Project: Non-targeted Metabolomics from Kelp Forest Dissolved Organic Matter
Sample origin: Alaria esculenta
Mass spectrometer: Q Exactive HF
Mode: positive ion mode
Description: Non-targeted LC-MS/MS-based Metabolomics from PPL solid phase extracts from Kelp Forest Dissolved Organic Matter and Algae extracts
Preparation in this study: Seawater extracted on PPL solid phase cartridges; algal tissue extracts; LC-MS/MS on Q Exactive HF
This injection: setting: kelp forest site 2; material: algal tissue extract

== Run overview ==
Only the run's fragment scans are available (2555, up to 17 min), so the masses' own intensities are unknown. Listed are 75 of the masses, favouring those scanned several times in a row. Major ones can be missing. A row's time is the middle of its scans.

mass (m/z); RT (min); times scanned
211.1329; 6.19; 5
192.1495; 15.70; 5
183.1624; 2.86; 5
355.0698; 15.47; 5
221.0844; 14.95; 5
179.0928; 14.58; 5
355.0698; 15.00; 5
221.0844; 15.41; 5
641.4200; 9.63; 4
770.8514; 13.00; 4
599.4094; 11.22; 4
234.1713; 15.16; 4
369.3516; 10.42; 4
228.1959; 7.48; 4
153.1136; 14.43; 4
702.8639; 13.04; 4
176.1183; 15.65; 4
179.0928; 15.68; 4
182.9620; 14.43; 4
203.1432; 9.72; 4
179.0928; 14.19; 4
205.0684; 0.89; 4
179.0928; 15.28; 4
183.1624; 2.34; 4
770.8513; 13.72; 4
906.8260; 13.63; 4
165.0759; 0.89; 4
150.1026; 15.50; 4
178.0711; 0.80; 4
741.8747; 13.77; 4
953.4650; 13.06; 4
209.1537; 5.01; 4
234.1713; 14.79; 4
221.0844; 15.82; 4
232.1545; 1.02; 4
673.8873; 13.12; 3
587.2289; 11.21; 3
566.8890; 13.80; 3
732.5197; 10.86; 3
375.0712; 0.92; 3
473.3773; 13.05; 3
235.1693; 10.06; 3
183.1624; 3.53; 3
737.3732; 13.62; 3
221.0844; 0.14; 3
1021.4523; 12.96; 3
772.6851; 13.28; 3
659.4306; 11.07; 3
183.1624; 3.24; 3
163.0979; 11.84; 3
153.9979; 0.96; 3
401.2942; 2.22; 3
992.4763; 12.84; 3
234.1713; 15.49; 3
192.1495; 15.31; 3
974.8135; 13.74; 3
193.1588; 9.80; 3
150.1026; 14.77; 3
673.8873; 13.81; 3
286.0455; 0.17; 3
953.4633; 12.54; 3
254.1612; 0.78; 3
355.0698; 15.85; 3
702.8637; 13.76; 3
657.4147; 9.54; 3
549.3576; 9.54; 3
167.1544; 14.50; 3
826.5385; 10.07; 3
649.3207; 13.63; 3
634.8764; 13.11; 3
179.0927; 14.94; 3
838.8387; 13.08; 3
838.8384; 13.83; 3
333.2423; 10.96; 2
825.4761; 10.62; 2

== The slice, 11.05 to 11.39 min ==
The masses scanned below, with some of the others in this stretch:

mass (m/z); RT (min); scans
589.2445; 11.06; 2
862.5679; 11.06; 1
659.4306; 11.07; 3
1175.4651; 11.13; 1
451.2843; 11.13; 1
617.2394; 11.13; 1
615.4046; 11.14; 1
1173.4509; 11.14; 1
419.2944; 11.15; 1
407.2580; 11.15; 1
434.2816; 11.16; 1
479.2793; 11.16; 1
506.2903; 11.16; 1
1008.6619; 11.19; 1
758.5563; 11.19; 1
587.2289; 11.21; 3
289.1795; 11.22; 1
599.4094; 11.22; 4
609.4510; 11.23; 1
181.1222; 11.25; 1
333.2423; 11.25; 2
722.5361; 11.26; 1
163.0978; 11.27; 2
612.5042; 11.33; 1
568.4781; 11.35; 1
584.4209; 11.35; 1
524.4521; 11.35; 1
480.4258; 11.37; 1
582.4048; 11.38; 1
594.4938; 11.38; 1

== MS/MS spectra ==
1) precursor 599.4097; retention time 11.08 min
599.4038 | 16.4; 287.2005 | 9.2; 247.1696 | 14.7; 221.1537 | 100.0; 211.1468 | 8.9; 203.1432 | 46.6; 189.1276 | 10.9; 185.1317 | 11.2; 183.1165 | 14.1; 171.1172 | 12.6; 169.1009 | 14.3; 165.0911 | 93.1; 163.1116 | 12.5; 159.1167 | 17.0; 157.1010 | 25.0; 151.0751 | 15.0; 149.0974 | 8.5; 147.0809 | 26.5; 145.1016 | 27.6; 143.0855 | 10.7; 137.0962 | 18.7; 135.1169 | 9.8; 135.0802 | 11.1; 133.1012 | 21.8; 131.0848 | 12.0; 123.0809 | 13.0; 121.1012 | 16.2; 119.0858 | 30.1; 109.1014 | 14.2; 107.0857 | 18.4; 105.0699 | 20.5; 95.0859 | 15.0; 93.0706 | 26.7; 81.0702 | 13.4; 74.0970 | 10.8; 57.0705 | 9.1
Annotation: Ion formula probably C40H55O4+. Confidence 0.81.
Peak formulas, by exact mass:
  57.0705: C4H9+
  81.0702: C6H9+
  93.0706: C7H9+
  95.0859: C7H11+
  105.0699: C8H9+
  107.0857: C8H11+
  109.1014: C8H13+
  119.0858: C9H11+
  121.1012: C9H13+
  123.0809: C8H11O+
  133.1012: C10H13+
  135.0802: C9H11O+
  135.1169: C10H15+
  137.0962: C9H13O+
  143.0855: C11H11+
  145.1016: C11H13+
  147.0809: C10H11O+
  149.0974: C10H13O+
  151.0751: C9H11O2+
  157.1010: C12H13+
  159.1167: C12H15+
  163.1116: C11H15O+
  165.0911: C10H13O2+
  169.1009: C13H13+
  171.1172: C13H15+
  183.1165: C14H15+
  189.1276: C13H17O+
  203.1432: C14H19O+
  221.1537: C14H21O2+
  247.1696: C16H23O2+
  287.2005: C19H27O2+

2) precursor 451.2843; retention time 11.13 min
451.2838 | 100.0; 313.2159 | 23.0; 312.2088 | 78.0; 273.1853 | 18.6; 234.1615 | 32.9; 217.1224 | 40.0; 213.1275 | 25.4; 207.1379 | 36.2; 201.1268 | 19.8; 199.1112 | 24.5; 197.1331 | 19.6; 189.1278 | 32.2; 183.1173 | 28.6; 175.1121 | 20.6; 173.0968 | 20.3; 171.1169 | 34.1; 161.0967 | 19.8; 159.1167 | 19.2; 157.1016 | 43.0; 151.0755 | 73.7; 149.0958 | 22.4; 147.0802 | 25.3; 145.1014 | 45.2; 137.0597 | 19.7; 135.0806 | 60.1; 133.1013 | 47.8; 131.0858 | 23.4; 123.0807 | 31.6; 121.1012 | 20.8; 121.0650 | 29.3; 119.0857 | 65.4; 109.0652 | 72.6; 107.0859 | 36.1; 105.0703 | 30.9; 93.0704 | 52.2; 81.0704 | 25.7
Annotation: Ion formula probably C29H39O4+. Confidence 0.78.
Peak formulas, by exact mass:
  81.0704: C6H9+
  93.0704: C7H9+
  105.0703: C8H9+
  107.0859: C8H11+
  109.0652: C7H9O+
  119.0857: C9H11+
  121.0650: C8H9O+
  121.1012: C9H13+
  123.0807: C8H11O+
  131.0858: C10H11+
  133.1013: C10H13+
  135.0806: C9H11O+
  137.0597: C8H9O2+
  145.1014: C11H13+
  147.0802: C10H11O+
  149.0958: C10H13O+
  151.0755: C9H11O2+
  157.1016: C12H13+
  159.1167: C12H15+
  161.0967: C11H13O+
  171.1169: C13H15+
  173.0968: C12H13O+
  175.1121: C12H15O+
  183.1173: C14H15+
  189.1278: C13H17O+
  197.1331: C15H17+
  207.1379: C13H19O2+
  213.1275: C15H17O+
  217.1224: C14H17O2+
  234.1615: C15H22O2+•
  273.1853: C18H25O2+
  312.2088: C21H28O2+•
  451.2838: C29H39O4+ (precursor)

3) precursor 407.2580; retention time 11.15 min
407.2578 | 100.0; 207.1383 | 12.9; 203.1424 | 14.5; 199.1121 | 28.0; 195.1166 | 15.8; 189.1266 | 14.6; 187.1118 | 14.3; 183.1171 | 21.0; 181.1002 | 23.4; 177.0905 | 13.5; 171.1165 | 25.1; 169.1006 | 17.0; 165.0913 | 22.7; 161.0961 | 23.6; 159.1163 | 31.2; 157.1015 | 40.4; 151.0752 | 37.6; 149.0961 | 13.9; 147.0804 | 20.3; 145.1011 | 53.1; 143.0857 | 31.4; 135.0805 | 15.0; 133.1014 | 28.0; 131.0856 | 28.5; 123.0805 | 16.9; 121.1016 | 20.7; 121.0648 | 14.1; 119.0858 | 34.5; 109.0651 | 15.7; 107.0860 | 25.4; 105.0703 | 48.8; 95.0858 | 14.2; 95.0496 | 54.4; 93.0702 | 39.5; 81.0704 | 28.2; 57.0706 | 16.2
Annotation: Ion formula probably C27H35O3+. Confidence 0.84.
Peak formulas, by exact mass:
  57.0706: C4H9+
  81.0704: C6H9+
  93.0702: C7H9+
  95.0496: C6H7O+
  95.0858: C7H11+
  105.0703: C8H9+
  107.0860: C8H11+
  109.0651: C7H9O+
  119.0858: C9H11+
  121.0648: C8H9O+
  121.1016: C9H13+
  123.0805: C8H11O+
  131.0856: C10H11+
  133.1014: C10H13+
  135.0805: C9H11O+
  143.0857: C11H11+
  145.1011: C11H13+
  147.0804: C10H11O+
  149.0961: C10H13O+
  151.0752: C9H11O2+
  157.1015: C12H13+
  159.1163: C12H15+
  161.0961: C11H13O+
  165.0913: C10H13O2+
  171.1165: C13H15+
  183.1171: C14H15+
  187.1118: C13H15O+
  195.1166: C15H15+
  199.1121: C14H15O+
  207.1383: C13H19O2+
  407.2578: C27H35O3+ (precursor)

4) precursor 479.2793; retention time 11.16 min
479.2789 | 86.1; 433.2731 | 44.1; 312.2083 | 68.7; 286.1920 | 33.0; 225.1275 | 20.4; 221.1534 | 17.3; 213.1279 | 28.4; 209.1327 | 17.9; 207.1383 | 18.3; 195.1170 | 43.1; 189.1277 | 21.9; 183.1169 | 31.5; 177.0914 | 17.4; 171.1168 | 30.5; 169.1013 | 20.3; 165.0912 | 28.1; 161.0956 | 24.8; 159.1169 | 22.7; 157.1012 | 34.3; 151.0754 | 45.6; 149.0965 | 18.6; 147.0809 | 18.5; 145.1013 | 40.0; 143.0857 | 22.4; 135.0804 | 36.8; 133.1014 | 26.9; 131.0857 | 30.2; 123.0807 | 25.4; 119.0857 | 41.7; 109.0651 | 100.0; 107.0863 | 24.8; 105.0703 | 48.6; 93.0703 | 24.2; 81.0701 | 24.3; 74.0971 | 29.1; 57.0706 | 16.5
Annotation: The ion is C30H39O5+. Confidence 0.98.
Peak formulas, by exact mass:
  57.0706: C4H9+
  81.0701: C6H9+
  93.0703: C7H9+
  105.0703: C8H9+
  107.0863: C8H11+
  109.0651: C7H9O+
  119.0857: C9H11+
  123.0807: C8H11O+
  131.0857: C10H11+
  133.1014: C10H13+
  135.0804: C9H11O+
  143.0857: C11H11+
  145.1013: C11H13+
  147.0809: C10H11O+
  149.0965: C10H13O+
  151.0754: C9H11O2+
  157.1012: C12H13+
  159.1169: C12H15+
  165.0912: C10H13O2+
  169.1013: C13H13+
  171.1168: C13H15+
  177.0914: C11H13O2+
  183.1169: C14H15+
  189.1277: C13H17O+
  195.1170: C15H15+
  207.1383: C13H19O2+
  209.1327: C16H17+
  213.1279: C15H17O+
  221.1534: C14H21O2+
  225.1275: C16H17O+
  479.2789: C30H39O5+ (precursor)

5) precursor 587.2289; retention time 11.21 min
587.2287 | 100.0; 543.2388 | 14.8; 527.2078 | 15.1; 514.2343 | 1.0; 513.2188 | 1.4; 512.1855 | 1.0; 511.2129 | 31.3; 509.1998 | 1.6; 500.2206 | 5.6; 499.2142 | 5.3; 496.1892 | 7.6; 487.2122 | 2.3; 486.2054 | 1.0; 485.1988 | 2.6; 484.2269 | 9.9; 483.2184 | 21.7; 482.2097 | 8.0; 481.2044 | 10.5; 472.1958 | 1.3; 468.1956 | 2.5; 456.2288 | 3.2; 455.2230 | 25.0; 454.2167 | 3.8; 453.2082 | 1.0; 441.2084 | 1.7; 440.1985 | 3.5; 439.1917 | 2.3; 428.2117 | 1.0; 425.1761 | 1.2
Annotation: Likely formula C35H30N4O5 ([M+H]+, ion C35H31N4O5+).

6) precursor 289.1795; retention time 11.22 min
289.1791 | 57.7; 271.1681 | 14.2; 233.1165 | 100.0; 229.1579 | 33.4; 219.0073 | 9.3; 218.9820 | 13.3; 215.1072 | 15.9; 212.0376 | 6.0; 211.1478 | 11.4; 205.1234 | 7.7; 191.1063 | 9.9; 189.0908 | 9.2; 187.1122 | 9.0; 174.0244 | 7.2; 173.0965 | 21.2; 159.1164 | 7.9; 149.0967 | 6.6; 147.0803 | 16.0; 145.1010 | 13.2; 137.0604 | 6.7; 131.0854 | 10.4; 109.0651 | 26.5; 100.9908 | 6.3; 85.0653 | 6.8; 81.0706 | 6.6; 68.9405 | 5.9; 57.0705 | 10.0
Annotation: The ion is C18H25O3+.

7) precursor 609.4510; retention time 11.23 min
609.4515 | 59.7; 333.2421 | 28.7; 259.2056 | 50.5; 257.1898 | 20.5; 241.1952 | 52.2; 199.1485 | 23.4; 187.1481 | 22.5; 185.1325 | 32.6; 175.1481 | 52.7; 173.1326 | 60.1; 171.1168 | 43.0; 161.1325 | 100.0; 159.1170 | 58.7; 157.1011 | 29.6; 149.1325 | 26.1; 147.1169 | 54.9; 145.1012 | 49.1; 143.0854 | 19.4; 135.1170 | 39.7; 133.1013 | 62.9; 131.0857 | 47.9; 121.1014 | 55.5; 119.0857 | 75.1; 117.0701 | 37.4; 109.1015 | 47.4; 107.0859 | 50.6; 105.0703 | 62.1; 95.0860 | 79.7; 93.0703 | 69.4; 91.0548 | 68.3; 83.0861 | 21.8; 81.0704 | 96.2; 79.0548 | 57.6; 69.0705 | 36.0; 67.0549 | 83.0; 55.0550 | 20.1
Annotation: The ion is C39H61O5+. Confidence 0.95.
Peak formulas, by exact mass:
  55.0550: C4H7+
  67.0549: C5H7+
  69.0705: C5H9+
  79.0548: C6H7+
  81.0704: C6H9+
  83.0861: C6H11+
  91.0548: C7H7+
  93.0703: C7H9+
  95.0860: C7H11+
  105.0703: C8H9+
  107.0859: C8H11+
  109.1015: C8H13+
  117.0701: C9H9+
  119.0857: C9H11+
  121.1014: C9H13+
  131.0857: C10H11+
  133.1013: C10H13+
  135.1170: C10H15+
  143.0854: C11H11+
  145.1012: C11H13+
  147.1169: C11H15+
  149.1325: C11H17+
  157.1011: C12H13+
  159.1170: C12H15+
  161.1325: C12H17+
  171.1168: C13H15+
  173.1326: C13H17+
  175.1481: C13H19+
  185.1325: C14H17+
  187.1481: C14H19+
  199.1485: C15H19+
  241.1952: C18H25+
  257.1898: C18H25O+
  259.2056: C18H27O+
  609.4515: C39H61O5+ (precursor)

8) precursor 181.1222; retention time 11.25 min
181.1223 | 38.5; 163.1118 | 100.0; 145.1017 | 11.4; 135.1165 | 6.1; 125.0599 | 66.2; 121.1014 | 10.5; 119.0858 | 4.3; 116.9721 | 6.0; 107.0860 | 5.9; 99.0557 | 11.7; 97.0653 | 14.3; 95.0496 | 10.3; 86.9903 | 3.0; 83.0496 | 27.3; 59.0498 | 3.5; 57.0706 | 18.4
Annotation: Likely formula C11H16O2 ([M+H]+, ion C11H17O2+). Confidence 0.94.
Structure candidates for C11H16O2 [M+H]+, most likely first:
  3-methyl-1-(7-oxabicyclo[2.2.1]heptan-2-yl)but-2-en-1-one, CC(C)=CC(=O)C1CC2CCC1O2 (0.06)
  2,2-dimethyl-5,6,7,8-tetrahydro-3H-chromen-4-one, CC1(C)CC(=O)C2=C(CCCC2)O1 (0.06)
  CC(C)=CC(=O)CC1CCCC1=O (in silico) (0.03)
  other (0.85)
Peak formulas, by exact mass:
  57.0706: C4H9+
  83.0496: C5H7O+ (C6H10O lost)
  95.0496: C6H7O+ (C5H10O lost)
  97.0653: C6H9O+ (C5H8O lost)
  107.0860: C8H11+ (C3H6O2 lost)
  119.0858: C9H11+ (C2H6O2 lost)
  121.1014: C9H13+ (C2H4O2 lost)
  125.0599: C7H9O2+ (C4H8 lost)
  135.1165: C10H15+ (CH2O2 lost)
  145.1017: C11H13+ (2 H2O lost)
  163.1118: C11H15O+ (H2O lost)
  181.1223: C11H17O2+ (precursor)

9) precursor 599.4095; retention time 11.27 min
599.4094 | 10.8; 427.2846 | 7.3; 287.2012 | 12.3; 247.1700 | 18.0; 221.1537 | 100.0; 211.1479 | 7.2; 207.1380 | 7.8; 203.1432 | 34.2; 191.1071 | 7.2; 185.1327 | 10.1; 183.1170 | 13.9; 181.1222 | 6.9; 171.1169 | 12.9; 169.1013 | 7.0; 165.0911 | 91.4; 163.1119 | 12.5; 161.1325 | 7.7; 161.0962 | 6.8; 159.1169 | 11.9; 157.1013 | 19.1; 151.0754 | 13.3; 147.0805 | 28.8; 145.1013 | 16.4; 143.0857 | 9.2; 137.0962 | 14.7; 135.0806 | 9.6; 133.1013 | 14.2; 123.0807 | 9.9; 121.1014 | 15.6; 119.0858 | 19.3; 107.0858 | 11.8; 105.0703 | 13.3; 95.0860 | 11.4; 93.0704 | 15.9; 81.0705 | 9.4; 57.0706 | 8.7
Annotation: Ion formula probably C40H55O4+. Confidence 0.81.
Peak formulas, by exact mass:
  57.0706: C4H9+
  81.0705: C6H9+
  93.0704: C7H9+
  95.0860: C7H11+
  105.0703: C8H9+
  107.0858: C8H11+
  119.0858: C9H11+
  121.1014: C9H13+
  123.0807: C8H11O+
  133.1013: C10H13+
  135.0806: C9H11O+
  137.0962: C9H13O+
  143.0857: C11H11+
  145.1013: C11H13+
  147.0805: C10H11O+
  151.0754: C9H11O2+
  157.1013: C12H13+
  159.1169: C12H15+
  161.0962: C11H13O+
  161.1325: C12H17+
  163.1119: C11H15O+
  165.0911: C10H13O2+
  169.1013: C13H13+
  171.1169: C13H15+
  181.1222: C11H17O2+
  183.1170: C14H15+
  185.1327: C14H17+
  191.1071: C12H15O2+
  203.1432: C14H19O+
  207.1380: C13H19O2+
  211.1479: C16H19+
  221.1537: C14H21O2+
  247.1700: C16H23O2+
  287.2012: C19H27O2+
  427.2846: C27H39O4+
  599.4094: C40H55O4+ (precursor)

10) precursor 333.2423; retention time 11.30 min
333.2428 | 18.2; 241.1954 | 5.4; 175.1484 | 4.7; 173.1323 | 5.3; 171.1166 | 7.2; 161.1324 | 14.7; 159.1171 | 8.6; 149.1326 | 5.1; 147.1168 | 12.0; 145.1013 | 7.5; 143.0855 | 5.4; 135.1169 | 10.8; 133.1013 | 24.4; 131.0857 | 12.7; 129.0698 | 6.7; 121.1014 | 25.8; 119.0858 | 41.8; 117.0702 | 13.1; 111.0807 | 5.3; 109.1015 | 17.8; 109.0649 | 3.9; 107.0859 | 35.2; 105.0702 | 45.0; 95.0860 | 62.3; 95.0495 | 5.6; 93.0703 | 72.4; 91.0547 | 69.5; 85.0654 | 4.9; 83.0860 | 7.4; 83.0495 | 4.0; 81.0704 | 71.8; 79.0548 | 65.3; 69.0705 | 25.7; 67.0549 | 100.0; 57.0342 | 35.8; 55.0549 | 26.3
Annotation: The ion is C21H33O3+. Confidence 1.00.
Peak formulas, by exact mass:
  55.0549: C4H7+
  57.0342: C3H5O+
  67.0549: C5H7+
  69.0705: C5H9+
  79.0548: C6H7+
  81.0704: C6H9+
  83.0495: C5H7O+
  83.0860: C6H11+
  85.0654: C5H9O+
  91.0547: C7H7+
  93.0703: C7H9+
  95.0495: C6H7O+
  95.0860: C7H11+
  105.0702: C8H9+
  107.0859: C8H11+
  109.1015: C8H13+
  111.0807: C7H11O+
  117.0702: C9H9+
  119.0858: C9H11+
  121.1014: C9H13+
  129.0698: C10H9+
  131.0857: C10H11+
  133.1013: C10H13+
  135.1169: C10H15+
  143.0855: C11H11+
  145.1013: C11H13+
  147.1168: C11H15+
  149.1326: C11H17+
  159.1171: C12H15+
  161.1324: C12H17+
  171.1166: C13H15+
  173.1323: C13H17+
  175.1484: C13H19+
  241.1954: C18H25+ (C3H8O3 lost)
  333.2428: C21H33O3+ (precursor)

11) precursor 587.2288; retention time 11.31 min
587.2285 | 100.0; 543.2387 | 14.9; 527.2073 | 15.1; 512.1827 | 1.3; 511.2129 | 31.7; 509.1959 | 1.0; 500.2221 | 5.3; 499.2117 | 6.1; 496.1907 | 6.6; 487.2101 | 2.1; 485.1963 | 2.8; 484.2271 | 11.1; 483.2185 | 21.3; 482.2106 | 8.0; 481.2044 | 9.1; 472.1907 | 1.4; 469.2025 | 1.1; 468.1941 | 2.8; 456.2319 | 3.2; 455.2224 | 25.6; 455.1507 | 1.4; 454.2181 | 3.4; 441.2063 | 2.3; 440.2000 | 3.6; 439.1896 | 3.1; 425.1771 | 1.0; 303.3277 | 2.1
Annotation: Likely formula C35H30N4O5 ([M+H]+, ion C35H31N4O5+).

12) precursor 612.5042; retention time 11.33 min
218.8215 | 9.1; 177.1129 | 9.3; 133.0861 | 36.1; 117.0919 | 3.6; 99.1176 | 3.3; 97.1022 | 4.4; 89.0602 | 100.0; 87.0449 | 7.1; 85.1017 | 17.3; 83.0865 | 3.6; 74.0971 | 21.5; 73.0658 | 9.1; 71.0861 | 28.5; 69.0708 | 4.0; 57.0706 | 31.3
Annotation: The ion is C32H70NO9+. Confidence 0.99.
Peak formulas, by exact mass:
  57.0706: C4H9+
  71.0861: C5H11+
  73.0658: C4H9O+
  85.1017: C6H13+
  87.0449: C4H7O2+
  97.1022: C7H13+

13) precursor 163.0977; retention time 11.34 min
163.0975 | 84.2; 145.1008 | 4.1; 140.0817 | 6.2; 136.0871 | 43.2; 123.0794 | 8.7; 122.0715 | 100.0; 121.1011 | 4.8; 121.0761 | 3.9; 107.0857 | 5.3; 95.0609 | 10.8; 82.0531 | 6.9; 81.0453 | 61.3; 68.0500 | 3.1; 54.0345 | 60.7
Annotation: The ion is C8H11N4+. Confidence 1.00.
Peak formulas, by exact mass:
  54.0345: C3H4N+
  81.0453: C4H5N2+ (C4H6N2 lost)
  95.0609: C5H7N2+ (C3H4N2 lost)
  122.0715: C6H8N3+ (C2H3N lost)
  136.0871: C7H10N3+ (HCN lost)
  163.0975: C8H11N4+ (precursor)

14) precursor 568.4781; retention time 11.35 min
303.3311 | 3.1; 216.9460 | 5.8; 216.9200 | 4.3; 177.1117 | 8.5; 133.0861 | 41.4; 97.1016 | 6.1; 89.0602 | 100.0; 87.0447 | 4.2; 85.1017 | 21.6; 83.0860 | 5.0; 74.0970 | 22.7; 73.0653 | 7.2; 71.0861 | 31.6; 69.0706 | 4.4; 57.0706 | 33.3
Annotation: The ion is C30H66NO8+. Confidence 1.00. Likely class: Organooxygen compounds.
Peak formulas, by exact mass:
  57.0706: C4H9+
  69.0706: C5H9+
  71.0861: C5H11+
  73.0653: C4H9O+
  83.0860: C6H11+
  85.1017: C6H13+
  87.0447: C4H7O2+
  97.1016: C7H13+

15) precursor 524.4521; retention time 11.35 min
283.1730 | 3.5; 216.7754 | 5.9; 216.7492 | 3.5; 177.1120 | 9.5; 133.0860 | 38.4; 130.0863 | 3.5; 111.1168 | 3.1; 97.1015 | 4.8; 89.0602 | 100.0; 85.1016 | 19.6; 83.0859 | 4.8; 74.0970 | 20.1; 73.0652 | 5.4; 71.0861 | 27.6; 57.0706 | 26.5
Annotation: The ion is C28H62NO7+. Confidence 0.99.
Peak formulas, by exact mass:
  57.0706: C4H9+
  71.0861: C5H11+
  73.0652: C4H9O+
  83.0859: C6H11+
  85.1016: C6H13+
  97.1015: C7H13+

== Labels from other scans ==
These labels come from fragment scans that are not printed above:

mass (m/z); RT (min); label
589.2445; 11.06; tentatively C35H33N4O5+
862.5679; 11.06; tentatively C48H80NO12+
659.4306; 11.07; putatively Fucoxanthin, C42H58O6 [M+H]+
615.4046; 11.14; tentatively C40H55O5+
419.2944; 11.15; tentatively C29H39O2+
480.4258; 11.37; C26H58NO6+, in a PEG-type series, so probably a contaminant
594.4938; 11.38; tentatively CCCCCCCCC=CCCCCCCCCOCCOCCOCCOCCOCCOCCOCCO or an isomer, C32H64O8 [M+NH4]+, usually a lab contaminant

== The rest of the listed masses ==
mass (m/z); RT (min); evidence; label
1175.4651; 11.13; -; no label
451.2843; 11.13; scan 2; tentatively C29H39O4+
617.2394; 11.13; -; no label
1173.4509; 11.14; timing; probably [2M+H]+ of the molecule that gives 587.2289 (C35H30N4O5)
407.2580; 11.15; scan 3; tentatively C27H35O3+
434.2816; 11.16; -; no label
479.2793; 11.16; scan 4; C30H39O5+
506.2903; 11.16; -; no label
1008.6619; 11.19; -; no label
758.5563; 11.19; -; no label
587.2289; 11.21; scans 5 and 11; probably C35H30N4O5 [M+H]+
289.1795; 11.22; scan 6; probably C18H25O3+
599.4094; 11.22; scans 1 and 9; tentatively C40H55O4+
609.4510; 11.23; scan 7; C39H61O5+
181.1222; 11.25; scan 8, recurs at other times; probably C11H16O2 [M+H]+ (perhaps background, or a peak's tail)
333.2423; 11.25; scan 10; C21H33O3+
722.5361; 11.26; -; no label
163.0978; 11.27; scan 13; C8H11N4+
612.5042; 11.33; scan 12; C32H70NO9+, in a PEG-type series, so probably a contaminant
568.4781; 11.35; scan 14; C30H66NO8+, in a PEG-type series, so probably a contaminant
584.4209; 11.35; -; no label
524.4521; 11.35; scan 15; C28H62NO7+, in a PEG-type series, so probably a contaminant
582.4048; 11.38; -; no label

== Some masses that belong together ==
- At 11.21 min, 2 masses probably come from one molecule, C35H30N4O5: 587.2289 [M+H]+ and 1173.4509 [2M+H]+.